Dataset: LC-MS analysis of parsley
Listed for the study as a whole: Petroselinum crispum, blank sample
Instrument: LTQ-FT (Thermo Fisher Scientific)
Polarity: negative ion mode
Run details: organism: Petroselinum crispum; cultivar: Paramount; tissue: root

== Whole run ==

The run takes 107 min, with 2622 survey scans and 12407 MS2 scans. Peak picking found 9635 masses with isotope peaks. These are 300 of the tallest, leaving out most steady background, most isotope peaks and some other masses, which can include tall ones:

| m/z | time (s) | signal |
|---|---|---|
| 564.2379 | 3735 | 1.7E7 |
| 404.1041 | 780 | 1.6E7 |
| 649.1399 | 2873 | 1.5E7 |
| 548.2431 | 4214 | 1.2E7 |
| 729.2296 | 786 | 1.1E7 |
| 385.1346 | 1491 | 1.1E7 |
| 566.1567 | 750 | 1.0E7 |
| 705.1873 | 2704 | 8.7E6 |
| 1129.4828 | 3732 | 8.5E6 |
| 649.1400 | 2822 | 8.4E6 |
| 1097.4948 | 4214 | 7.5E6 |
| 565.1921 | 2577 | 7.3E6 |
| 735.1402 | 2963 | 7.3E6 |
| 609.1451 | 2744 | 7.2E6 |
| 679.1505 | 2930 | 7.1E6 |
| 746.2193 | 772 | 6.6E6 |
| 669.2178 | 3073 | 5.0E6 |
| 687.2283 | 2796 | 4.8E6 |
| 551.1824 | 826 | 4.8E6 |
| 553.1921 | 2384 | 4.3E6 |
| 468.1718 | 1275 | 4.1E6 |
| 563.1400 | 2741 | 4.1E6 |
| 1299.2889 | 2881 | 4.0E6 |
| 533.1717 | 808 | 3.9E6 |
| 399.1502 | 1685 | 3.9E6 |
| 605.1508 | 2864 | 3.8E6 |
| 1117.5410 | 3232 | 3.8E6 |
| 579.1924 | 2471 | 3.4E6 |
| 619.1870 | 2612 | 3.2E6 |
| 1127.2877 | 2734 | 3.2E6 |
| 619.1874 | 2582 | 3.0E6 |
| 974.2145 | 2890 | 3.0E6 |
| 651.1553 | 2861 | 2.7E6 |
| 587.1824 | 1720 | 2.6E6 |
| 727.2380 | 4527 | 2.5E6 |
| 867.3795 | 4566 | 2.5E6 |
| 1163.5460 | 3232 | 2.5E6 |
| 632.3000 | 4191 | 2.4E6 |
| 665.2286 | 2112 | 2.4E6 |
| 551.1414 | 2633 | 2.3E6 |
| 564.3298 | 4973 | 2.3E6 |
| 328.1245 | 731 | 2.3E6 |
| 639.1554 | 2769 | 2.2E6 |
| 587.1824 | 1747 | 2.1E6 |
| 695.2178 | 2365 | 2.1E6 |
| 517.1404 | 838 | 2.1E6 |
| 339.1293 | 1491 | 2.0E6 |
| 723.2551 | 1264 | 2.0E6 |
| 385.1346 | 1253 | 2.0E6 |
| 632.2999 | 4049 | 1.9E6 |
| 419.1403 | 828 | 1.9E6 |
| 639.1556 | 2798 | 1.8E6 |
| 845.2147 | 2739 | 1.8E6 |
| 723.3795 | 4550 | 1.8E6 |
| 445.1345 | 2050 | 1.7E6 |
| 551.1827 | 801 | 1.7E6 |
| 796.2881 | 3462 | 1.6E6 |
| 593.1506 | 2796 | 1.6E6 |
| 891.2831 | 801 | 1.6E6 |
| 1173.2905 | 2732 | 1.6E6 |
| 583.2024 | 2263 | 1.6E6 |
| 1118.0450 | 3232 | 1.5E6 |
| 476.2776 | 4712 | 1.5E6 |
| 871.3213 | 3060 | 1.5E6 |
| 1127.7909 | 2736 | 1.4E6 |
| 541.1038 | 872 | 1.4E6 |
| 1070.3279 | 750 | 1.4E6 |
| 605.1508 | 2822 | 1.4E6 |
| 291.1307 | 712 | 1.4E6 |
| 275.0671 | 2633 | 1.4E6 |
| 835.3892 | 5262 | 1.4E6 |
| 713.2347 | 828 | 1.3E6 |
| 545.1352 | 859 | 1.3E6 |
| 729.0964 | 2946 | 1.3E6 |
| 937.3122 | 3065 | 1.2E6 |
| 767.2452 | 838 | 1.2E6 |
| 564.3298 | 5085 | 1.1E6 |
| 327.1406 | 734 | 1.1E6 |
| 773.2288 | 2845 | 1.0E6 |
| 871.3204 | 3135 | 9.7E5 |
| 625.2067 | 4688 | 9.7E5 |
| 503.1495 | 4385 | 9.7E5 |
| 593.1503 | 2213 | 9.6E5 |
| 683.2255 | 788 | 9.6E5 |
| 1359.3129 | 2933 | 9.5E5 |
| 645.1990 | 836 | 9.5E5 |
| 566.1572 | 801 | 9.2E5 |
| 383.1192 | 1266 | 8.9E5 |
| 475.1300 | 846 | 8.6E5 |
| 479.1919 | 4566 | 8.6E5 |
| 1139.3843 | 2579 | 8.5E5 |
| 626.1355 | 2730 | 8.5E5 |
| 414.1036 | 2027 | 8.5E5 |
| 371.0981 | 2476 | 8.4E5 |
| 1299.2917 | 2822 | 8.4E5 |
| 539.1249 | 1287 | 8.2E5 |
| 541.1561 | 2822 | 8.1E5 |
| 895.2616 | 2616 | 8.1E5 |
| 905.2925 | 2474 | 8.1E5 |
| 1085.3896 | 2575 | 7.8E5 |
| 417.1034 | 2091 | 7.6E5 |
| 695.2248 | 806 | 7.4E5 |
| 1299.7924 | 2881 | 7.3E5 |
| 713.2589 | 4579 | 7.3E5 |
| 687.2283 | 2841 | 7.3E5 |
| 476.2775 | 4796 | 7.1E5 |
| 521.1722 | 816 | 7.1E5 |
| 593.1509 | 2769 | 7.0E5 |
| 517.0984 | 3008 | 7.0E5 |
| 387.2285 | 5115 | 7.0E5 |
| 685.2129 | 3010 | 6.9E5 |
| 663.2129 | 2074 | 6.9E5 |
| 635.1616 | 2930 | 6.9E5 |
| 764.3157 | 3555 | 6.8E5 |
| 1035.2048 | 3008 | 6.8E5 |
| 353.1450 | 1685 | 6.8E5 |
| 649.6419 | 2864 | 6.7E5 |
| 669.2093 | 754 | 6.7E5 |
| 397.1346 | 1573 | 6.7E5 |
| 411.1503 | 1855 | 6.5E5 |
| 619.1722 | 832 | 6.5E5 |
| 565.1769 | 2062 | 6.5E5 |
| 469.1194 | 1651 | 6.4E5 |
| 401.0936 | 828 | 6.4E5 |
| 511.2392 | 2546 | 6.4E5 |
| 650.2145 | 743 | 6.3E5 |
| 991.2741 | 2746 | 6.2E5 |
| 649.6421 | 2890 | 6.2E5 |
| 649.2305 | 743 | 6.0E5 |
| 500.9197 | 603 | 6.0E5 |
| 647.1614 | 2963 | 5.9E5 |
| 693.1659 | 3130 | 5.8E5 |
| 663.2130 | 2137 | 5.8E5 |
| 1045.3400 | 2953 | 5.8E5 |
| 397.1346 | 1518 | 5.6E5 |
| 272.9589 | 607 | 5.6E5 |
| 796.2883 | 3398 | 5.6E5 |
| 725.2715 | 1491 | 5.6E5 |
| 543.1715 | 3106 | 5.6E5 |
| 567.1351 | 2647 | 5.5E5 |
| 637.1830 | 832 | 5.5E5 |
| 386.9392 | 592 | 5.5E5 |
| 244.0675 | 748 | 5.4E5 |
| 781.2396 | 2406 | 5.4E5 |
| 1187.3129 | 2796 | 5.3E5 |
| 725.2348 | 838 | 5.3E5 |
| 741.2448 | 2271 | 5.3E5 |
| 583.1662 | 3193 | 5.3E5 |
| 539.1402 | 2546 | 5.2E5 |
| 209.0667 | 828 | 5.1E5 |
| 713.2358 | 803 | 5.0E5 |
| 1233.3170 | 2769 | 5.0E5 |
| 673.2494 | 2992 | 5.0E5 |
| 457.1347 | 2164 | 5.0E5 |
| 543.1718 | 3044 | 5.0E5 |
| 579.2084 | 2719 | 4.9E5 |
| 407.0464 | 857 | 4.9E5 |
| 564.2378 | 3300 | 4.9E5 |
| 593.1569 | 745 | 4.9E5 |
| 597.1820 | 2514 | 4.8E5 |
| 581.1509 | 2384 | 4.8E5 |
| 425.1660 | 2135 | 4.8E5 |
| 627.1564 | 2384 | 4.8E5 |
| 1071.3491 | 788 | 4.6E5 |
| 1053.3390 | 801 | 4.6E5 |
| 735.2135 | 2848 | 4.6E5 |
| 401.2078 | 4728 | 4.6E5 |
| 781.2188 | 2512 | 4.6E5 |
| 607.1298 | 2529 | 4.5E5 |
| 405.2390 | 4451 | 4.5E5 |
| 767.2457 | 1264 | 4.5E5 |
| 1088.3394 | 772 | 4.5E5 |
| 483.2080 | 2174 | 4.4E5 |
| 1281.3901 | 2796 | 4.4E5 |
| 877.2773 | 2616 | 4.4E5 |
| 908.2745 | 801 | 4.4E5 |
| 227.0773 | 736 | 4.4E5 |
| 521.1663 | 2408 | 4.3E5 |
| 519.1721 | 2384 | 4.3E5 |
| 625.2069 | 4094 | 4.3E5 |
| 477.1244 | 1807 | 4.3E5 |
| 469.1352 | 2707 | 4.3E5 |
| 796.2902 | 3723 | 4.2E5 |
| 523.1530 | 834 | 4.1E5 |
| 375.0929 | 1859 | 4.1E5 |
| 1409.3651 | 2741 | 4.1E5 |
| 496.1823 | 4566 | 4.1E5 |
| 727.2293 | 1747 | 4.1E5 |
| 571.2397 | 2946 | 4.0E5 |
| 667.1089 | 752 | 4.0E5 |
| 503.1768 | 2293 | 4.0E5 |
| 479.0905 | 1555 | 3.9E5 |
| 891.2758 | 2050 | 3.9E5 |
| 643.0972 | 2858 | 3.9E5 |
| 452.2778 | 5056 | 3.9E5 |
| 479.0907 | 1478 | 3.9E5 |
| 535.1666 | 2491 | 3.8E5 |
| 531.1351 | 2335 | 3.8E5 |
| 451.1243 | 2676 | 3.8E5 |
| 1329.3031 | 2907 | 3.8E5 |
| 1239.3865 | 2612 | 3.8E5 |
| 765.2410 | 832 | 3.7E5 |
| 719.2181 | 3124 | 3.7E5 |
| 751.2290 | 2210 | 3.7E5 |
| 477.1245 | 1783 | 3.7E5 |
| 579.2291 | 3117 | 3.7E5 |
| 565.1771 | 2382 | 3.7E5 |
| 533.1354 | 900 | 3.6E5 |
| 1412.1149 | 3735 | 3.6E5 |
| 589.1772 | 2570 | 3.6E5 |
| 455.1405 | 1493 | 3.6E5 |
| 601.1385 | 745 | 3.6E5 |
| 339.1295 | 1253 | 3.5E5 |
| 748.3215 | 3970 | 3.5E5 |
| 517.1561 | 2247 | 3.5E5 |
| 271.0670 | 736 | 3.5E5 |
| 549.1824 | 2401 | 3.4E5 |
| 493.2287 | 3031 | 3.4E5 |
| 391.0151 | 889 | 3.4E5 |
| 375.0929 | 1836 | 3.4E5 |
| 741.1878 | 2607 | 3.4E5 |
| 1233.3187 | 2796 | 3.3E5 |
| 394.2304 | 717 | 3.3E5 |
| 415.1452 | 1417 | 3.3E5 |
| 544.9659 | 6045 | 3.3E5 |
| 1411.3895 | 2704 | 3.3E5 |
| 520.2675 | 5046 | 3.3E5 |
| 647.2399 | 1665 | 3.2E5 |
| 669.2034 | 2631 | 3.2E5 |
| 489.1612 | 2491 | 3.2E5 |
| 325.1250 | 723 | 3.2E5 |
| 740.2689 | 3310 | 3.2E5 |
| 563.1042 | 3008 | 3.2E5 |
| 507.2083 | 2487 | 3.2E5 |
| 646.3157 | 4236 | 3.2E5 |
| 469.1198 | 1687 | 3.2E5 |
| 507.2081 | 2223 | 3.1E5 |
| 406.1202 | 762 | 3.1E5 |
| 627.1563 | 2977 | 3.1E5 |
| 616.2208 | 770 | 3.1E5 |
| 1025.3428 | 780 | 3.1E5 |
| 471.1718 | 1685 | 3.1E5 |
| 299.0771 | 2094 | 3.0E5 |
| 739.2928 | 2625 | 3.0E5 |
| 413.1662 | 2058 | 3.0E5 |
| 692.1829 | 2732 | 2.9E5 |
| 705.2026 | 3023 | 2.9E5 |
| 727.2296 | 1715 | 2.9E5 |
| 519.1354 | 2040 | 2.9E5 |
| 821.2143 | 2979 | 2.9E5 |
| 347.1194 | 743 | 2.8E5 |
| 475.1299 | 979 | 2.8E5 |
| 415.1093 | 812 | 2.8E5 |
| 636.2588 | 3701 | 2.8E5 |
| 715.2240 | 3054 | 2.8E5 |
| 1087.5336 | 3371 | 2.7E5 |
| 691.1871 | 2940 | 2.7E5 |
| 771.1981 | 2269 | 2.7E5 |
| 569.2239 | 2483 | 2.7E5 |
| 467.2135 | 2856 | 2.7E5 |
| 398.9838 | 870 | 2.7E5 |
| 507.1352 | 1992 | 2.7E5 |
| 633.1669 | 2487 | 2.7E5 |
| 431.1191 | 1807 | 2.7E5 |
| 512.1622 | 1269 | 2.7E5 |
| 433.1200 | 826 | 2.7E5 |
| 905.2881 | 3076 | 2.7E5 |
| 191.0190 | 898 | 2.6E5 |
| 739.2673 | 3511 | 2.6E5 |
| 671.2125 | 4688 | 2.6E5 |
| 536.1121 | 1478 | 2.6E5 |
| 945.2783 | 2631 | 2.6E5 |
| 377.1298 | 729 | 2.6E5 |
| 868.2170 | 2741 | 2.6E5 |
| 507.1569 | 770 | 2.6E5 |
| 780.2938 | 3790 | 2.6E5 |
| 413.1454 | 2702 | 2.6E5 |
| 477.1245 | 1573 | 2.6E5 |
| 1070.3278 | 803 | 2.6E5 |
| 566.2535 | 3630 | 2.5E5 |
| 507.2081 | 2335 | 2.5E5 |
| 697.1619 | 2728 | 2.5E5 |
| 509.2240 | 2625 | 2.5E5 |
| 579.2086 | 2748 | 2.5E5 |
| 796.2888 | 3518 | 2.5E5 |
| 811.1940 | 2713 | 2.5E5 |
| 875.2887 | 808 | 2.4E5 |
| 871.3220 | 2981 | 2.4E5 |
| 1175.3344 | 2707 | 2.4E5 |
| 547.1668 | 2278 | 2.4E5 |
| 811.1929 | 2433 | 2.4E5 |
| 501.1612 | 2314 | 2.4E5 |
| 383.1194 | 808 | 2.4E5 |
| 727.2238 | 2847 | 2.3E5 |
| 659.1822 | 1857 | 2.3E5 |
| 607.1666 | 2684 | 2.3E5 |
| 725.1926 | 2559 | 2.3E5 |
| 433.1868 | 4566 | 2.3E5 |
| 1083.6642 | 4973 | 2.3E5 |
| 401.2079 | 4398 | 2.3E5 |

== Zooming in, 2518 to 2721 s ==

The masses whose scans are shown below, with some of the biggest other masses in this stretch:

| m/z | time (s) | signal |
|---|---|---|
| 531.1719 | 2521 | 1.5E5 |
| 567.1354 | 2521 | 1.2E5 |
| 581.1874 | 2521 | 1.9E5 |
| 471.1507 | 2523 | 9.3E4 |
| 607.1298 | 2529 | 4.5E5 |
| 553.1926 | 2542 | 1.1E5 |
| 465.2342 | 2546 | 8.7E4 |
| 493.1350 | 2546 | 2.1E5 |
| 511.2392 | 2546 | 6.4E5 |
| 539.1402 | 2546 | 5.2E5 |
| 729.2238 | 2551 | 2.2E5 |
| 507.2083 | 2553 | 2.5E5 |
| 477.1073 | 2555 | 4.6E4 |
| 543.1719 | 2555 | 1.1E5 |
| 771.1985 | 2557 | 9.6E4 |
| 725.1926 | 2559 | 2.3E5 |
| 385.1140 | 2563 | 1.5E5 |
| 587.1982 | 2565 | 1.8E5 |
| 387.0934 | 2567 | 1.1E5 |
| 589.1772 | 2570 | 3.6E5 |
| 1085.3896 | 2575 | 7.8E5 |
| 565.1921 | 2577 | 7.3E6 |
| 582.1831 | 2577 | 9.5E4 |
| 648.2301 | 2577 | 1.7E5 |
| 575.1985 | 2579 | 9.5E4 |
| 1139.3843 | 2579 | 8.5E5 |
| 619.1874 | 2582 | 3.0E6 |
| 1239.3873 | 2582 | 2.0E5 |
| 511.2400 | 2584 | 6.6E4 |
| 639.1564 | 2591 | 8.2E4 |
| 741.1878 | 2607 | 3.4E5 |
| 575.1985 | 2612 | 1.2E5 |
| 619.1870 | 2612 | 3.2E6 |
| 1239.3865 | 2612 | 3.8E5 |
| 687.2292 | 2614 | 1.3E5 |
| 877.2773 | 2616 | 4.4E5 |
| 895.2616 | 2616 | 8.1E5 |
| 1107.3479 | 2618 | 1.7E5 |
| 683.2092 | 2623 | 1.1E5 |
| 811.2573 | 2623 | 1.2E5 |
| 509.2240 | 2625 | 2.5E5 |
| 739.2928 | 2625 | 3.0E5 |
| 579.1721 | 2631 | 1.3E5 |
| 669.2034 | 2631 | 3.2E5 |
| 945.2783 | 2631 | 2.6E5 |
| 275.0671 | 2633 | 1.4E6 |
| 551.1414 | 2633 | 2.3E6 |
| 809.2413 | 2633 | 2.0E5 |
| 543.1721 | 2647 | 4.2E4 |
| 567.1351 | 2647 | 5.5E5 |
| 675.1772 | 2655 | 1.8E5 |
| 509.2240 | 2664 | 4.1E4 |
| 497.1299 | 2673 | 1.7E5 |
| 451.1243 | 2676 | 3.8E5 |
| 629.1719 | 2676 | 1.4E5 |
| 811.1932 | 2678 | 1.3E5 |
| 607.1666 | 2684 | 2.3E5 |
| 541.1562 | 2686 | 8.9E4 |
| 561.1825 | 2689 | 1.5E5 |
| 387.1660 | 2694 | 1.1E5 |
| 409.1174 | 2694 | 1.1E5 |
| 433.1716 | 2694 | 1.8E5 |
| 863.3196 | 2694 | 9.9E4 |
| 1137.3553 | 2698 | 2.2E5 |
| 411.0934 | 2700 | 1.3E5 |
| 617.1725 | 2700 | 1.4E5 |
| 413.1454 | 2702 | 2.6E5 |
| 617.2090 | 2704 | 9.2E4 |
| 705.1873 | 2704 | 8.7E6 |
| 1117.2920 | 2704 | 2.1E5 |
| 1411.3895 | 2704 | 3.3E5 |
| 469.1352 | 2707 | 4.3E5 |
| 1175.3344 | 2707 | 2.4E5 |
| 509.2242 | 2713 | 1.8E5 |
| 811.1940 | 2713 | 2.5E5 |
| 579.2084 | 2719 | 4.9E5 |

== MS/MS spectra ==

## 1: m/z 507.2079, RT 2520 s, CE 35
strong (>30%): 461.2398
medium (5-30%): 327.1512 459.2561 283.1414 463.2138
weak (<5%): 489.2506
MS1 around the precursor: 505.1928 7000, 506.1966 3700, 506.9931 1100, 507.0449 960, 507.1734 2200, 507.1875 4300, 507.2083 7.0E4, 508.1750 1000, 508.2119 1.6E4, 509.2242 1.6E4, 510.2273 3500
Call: Best ion formula, uncertain: C22H35O13-. This scan alone may not settle the call. Much of the strong signal is not assigned to this ion.

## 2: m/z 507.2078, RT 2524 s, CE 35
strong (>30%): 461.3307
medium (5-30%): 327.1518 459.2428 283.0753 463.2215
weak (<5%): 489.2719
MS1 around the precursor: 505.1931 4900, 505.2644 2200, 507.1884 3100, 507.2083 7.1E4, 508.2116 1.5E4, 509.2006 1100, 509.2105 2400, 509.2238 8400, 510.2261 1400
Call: Best ion formula, uncertain: C22H35O13-. This scan alone may not settle the call. Much of the strong signal is not assigned to this ion.

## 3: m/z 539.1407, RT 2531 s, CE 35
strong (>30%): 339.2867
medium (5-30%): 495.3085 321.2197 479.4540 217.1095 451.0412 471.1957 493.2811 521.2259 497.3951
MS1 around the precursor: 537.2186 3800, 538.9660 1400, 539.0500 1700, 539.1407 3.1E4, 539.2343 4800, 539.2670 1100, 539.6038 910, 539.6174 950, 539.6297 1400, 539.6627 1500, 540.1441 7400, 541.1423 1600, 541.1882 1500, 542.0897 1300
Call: Best ion formula, uncertain: C24H27O14-. This scan alone may not settle the call. Much of the strong signal is not assigned to this ion.

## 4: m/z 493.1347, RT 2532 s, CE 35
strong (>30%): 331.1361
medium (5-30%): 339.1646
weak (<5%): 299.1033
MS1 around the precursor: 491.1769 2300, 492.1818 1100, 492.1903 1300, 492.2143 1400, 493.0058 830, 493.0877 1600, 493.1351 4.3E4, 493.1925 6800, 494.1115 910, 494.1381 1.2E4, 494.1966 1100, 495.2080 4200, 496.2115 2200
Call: Best ion formula, uncertain: C23H25O12-. This scan alone may not settle the call.

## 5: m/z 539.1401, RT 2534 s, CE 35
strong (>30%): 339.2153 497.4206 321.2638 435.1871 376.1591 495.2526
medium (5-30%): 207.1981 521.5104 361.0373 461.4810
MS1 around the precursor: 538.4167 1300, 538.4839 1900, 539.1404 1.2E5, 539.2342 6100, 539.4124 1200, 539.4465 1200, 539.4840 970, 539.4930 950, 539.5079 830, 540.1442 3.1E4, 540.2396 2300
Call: Best ion formula, uncertain: C24H27O14-. This scan alone may not settle the call. Much of the strong signal is not assigned to this ion.

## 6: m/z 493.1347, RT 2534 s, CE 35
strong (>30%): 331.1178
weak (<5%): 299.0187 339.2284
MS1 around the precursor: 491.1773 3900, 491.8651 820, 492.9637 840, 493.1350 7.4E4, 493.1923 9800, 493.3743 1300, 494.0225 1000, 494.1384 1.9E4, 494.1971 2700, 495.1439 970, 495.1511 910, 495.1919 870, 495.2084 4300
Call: Best ion formula, uncertain: C23H25O12-. Confidence 0.89.
Peak assignments: 331.1178 = C18H19O6-

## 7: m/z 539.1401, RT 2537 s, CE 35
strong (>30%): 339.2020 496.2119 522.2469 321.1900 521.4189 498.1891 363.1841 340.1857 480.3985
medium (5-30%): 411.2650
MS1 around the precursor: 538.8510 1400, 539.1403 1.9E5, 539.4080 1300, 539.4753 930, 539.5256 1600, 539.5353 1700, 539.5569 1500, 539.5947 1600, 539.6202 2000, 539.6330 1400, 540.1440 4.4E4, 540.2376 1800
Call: Best ion formula, uncertain: C24H27O14-. This ion alone may not settle the call. Much of the strong signal is not assigned to this ion.

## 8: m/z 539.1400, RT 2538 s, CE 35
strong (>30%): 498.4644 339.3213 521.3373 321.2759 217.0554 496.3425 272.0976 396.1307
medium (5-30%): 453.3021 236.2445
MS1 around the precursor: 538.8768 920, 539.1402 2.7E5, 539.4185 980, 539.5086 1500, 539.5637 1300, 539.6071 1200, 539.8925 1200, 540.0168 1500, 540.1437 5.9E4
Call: Best ion formula, uncertain: C24H27O14-. Much of the strong signal is not assigned to this ion.

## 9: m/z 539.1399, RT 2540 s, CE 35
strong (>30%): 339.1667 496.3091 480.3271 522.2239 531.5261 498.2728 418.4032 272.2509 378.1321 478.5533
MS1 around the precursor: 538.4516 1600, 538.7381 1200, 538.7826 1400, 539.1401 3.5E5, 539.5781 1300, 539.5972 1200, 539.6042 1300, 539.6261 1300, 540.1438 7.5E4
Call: Best ion formula, uncertain: C24H27O14-. This ion alone may not settle the call. Much of the strong signal is not assigned to this ion.

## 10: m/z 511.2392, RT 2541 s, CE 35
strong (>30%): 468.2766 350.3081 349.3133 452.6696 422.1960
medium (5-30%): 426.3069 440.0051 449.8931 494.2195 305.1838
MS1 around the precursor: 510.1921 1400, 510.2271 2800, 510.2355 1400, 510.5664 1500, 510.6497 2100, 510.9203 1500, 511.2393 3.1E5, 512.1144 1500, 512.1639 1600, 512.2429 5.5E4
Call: Composition C22H39O13-; not identified further. This scan alone may not settle the call. Much of the strong signal is not assigned to this ion.

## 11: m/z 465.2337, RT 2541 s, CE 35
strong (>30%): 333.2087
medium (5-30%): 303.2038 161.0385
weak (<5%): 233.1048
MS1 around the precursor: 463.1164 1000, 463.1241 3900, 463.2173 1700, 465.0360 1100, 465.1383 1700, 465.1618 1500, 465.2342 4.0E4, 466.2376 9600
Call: Best ion formula, uncertain: C21H37O11-. This ion alone may not settle the call. Confidence 0.89.
Peak assignments: 333.2087 = C20H29O4-

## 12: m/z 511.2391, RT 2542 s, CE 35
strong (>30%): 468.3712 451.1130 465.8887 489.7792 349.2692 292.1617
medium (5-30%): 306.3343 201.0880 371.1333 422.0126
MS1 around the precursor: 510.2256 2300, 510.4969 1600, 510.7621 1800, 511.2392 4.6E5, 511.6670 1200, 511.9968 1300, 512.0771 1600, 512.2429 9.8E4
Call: Composition C22H39O13-; not identified further. This scan alone may not settle the call. Much of the strong signal is not assigned to this ion.

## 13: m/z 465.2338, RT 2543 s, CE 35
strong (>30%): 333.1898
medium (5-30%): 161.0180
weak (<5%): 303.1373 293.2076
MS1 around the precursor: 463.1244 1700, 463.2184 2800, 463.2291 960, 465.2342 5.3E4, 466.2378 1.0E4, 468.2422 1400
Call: Best ion formula, uncertain: C21H37O11-. This ion alone may not settle the call.

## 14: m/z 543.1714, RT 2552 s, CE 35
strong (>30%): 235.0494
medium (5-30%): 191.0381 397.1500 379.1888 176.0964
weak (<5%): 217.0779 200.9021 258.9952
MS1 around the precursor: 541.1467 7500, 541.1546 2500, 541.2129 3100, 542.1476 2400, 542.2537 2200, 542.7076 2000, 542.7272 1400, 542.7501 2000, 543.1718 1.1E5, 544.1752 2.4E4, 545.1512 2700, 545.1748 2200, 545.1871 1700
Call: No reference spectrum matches. Ranked ion formulas (unconfirmed): C18H32N4O13P-, score 0.09.

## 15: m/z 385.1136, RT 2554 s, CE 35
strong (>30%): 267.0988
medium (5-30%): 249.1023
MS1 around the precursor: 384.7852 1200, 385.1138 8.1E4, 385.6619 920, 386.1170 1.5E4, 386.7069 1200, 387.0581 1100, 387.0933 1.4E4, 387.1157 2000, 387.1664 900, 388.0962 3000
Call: Best ion formula, uncertain: C17H21O10-. This scan alone may not settle the call. Much of the strong signal is not assigned to this ion.

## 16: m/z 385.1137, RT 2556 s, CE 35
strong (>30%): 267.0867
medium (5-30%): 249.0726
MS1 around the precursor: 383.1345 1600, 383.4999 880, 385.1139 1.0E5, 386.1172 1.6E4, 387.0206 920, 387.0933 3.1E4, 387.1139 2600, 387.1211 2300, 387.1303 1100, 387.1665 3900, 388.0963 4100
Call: Best ion formula, uncertain: C17H21O10-. Confidence 0.88.
Peak assignments: 267.0867 = C13H15O6-

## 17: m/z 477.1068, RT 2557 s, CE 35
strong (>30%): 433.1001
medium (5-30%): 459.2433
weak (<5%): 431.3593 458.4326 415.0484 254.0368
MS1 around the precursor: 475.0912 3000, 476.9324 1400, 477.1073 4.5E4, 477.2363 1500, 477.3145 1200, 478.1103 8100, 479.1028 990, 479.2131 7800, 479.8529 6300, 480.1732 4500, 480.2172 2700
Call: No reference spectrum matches. No confident formula.

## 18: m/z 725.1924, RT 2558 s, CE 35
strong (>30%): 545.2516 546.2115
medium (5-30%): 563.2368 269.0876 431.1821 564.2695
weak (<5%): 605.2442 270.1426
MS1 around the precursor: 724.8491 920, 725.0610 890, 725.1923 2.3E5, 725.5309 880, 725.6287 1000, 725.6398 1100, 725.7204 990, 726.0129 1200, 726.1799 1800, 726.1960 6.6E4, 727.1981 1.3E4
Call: Best ion formula, uncertain: C32H37O19-. This ion alone may not settle the call. Much of the strong signal is not assigned to this ion.

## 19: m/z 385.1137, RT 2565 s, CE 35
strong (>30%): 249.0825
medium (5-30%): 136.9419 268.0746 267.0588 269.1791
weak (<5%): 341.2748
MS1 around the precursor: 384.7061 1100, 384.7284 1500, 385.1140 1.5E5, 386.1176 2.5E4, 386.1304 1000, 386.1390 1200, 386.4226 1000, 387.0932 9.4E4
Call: Best ion formula, uncertain: C17H21O10-. This scan alone may not settle the call.

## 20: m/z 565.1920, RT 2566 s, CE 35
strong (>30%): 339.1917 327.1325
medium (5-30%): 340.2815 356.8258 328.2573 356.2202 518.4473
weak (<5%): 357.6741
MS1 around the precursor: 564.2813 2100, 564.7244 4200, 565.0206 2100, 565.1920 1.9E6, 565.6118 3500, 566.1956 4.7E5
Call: Best ion formula, uncertain: C27H33O13-. This scan alone may not settle the call. Much of the strong signal is not assigned to this ion.

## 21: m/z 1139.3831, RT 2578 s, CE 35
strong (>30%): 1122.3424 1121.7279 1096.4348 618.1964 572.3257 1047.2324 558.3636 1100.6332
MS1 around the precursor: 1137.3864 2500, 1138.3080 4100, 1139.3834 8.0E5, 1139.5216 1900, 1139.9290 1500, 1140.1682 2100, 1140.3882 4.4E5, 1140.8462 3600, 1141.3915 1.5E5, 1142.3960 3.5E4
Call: Best ion formula, uncertain: C52H67O28-. This scan alone may not settle the call. Much of the strong signal is not assigned to this ion.

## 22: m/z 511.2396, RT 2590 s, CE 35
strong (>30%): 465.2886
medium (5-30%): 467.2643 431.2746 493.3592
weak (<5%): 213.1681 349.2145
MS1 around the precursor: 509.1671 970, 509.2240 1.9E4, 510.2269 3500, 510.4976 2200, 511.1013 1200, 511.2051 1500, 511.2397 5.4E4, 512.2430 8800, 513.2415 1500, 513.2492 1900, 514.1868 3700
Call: Best ion formula, uncertain: C22H39O13-. This scan alone may not settle the call. Much of the strong signal is not assigned to this ion.

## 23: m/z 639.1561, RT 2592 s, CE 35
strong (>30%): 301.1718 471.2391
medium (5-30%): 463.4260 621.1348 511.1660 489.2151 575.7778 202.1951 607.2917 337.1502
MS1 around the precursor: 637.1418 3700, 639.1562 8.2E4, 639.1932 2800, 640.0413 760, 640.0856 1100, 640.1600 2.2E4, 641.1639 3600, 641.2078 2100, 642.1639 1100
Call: Best ion formula, uncertain: C28H31O17-. This scan alone may not settle the call. Much of the strong signal is not assigned to this ion.

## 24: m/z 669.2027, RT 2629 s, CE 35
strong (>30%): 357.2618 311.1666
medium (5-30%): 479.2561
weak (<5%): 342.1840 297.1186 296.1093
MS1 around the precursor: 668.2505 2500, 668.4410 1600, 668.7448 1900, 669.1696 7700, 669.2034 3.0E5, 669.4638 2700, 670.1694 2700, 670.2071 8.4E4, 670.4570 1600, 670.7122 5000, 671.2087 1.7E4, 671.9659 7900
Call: Best ion formula, uncertain: C28H33N10O6S2-.

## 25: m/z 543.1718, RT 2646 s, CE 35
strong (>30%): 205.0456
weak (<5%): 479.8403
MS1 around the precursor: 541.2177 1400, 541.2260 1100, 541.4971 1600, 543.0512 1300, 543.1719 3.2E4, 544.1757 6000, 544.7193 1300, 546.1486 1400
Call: Best ion formula, uncertain: C24H31O14-. This ion alone may not settle the call. Much of the strong signal is not assigned to this ion.

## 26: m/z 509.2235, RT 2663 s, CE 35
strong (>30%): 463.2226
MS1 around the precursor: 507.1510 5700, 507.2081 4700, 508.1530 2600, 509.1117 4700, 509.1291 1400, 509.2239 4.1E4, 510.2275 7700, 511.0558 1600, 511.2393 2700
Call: Best ion formula, uncertain: C22H37O13-. This scan alone may not settle the call.

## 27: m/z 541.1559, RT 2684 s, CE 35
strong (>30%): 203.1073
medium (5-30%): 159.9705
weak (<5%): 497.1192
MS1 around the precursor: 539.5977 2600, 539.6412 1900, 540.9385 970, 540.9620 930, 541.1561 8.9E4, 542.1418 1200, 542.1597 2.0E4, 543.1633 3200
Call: Best ion formula, uncertain: C24H29O14-. Confidence 0.56.
Peak assignments: 203.1073 = C13H15O2-

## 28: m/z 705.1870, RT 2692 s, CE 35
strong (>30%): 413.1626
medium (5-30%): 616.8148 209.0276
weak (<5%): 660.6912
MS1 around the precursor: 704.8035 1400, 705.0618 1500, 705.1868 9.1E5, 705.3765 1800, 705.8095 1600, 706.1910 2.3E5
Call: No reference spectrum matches. Ranked ion formulas (unconfirmed): C33H37O15S-, score 0.11.

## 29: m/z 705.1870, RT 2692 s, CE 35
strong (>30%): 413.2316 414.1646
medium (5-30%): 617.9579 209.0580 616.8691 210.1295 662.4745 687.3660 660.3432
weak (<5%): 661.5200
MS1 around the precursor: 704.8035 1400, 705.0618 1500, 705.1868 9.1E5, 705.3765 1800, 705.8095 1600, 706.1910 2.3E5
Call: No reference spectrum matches. Ranked ion formulas (unconfirmed): C28H32F3N4O14-, score 0.98. The first would be C28H33F3N4O14 as [M-H]-.

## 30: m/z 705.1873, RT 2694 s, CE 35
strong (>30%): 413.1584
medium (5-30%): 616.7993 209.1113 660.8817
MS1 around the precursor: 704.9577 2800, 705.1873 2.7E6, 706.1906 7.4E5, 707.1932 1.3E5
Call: Best formula C28H33F3N4O14 as [M-H]-; not identified further.
Peak assignments: 209.1113 = C8H15F2N2O2-

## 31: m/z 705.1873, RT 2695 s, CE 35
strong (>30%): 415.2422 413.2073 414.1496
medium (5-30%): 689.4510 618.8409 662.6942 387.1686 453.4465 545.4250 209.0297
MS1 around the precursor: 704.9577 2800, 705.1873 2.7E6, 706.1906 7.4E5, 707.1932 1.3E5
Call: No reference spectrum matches. Ranked ion formulas (unconfirmed): C28H32F3N4O14-, score 0.66; C23H38N4O19P-, score 0.33. The first would be C28H33F3N4O14 as [M-H]-.

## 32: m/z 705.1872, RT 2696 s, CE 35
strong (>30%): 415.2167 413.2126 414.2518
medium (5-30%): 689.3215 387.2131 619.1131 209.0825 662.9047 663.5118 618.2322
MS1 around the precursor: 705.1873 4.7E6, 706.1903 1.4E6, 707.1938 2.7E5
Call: Best ion formula, uncertain: C29H37O20-. This ion alone may not settle the call.

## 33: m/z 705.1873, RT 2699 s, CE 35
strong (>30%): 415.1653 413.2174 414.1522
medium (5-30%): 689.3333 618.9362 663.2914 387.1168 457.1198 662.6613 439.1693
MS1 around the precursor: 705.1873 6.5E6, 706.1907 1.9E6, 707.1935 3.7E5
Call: Best ion formula, uncertain: C29H37O20-. This ion alone may not settle the call.

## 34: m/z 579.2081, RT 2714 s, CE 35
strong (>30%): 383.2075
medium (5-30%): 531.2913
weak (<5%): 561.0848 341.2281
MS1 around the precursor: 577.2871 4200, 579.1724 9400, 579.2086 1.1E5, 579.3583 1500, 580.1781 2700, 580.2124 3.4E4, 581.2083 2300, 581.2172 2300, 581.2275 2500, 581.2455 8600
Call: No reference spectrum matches. Ranked ion formulas (unconfirmed): C28H35O13-, score 0.58. The first would be C28H36O13 as [M-H]-.

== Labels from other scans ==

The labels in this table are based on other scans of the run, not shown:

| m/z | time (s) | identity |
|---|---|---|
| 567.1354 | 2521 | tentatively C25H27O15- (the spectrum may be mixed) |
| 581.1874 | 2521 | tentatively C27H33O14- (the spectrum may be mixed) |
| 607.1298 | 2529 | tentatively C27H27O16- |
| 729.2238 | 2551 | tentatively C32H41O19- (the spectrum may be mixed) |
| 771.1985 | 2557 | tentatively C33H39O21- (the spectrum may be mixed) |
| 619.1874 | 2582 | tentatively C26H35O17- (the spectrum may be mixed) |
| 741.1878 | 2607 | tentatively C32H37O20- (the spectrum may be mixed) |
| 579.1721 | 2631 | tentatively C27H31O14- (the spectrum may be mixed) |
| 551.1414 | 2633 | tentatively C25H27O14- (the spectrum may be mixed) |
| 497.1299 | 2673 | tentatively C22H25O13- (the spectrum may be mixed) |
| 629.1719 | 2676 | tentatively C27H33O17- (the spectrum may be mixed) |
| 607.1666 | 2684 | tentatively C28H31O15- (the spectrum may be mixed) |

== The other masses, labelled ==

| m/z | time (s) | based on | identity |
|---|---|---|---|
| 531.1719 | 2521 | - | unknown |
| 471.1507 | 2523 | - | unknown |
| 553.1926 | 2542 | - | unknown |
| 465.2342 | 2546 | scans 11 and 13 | tentatively C21H37O11- |
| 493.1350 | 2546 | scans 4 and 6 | tentatively C23H25O12- |
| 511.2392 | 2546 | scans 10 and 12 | probably C22H39O13- (the spectrum may be mixed) |
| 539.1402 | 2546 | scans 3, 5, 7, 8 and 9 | tentatively C24H27O14- (the spectrum may be mixed) |
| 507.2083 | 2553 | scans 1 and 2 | tentatively C22H35O13- (the spectrum may be mixed) |
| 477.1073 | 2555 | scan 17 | unknown |
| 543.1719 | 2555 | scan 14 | unknown |
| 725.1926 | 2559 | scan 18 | tentatively C32H37O19- (the spectrum may be mixed) |
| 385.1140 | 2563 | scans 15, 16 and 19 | tentatively C17H21O10- (the spectrum may be mixed) |
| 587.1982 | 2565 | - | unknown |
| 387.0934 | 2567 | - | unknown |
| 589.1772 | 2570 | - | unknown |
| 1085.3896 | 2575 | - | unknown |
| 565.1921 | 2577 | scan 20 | tentatively C27H33O13- (the spectrum may be mixed) |
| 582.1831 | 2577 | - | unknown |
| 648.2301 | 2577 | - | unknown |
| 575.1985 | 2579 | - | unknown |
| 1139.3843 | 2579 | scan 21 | tentatively C52H67O28- (the spectrum may be mixed) |
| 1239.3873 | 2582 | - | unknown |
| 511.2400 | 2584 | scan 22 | tentatively C22H39O13- (the spectrum may be mixed) |
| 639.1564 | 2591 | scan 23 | tentatively C28H31O17- (the spectrum may be mixed) |
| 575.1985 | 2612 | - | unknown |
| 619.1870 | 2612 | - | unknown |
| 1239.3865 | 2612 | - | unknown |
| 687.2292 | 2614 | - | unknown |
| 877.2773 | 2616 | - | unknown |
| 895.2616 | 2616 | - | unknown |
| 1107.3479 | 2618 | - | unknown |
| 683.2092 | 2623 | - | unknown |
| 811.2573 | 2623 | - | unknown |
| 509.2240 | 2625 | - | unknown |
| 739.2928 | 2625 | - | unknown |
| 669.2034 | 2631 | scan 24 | tentatively C28H33N10O6S2- |
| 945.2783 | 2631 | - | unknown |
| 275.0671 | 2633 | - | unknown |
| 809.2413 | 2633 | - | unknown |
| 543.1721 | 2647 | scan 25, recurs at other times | tentatively C24H31O14- (the spectrum may be mixed) (perhaps background, or a peak's tail) |
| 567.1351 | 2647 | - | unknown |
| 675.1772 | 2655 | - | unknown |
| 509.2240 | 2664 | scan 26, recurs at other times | tentatively C22H37O13- (perhaps background, or a peak's tail) |
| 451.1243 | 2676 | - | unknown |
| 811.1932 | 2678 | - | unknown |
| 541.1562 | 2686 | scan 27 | tentatively C24H29O14- |
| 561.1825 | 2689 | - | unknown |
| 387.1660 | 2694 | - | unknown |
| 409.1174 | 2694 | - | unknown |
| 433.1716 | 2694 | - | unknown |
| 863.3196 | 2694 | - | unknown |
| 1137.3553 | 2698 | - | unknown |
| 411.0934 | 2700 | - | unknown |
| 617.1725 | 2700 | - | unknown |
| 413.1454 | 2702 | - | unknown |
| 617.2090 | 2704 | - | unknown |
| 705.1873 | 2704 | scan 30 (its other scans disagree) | probably C28H33F3N4O14 [M-H]- |
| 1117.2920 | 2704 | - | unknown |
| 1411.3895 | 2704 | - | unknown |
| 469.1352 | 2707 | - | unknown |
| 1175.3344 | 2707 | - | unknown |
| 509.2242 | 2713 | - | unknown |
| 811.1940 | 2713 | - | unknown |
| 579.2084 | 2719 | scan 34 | unknown |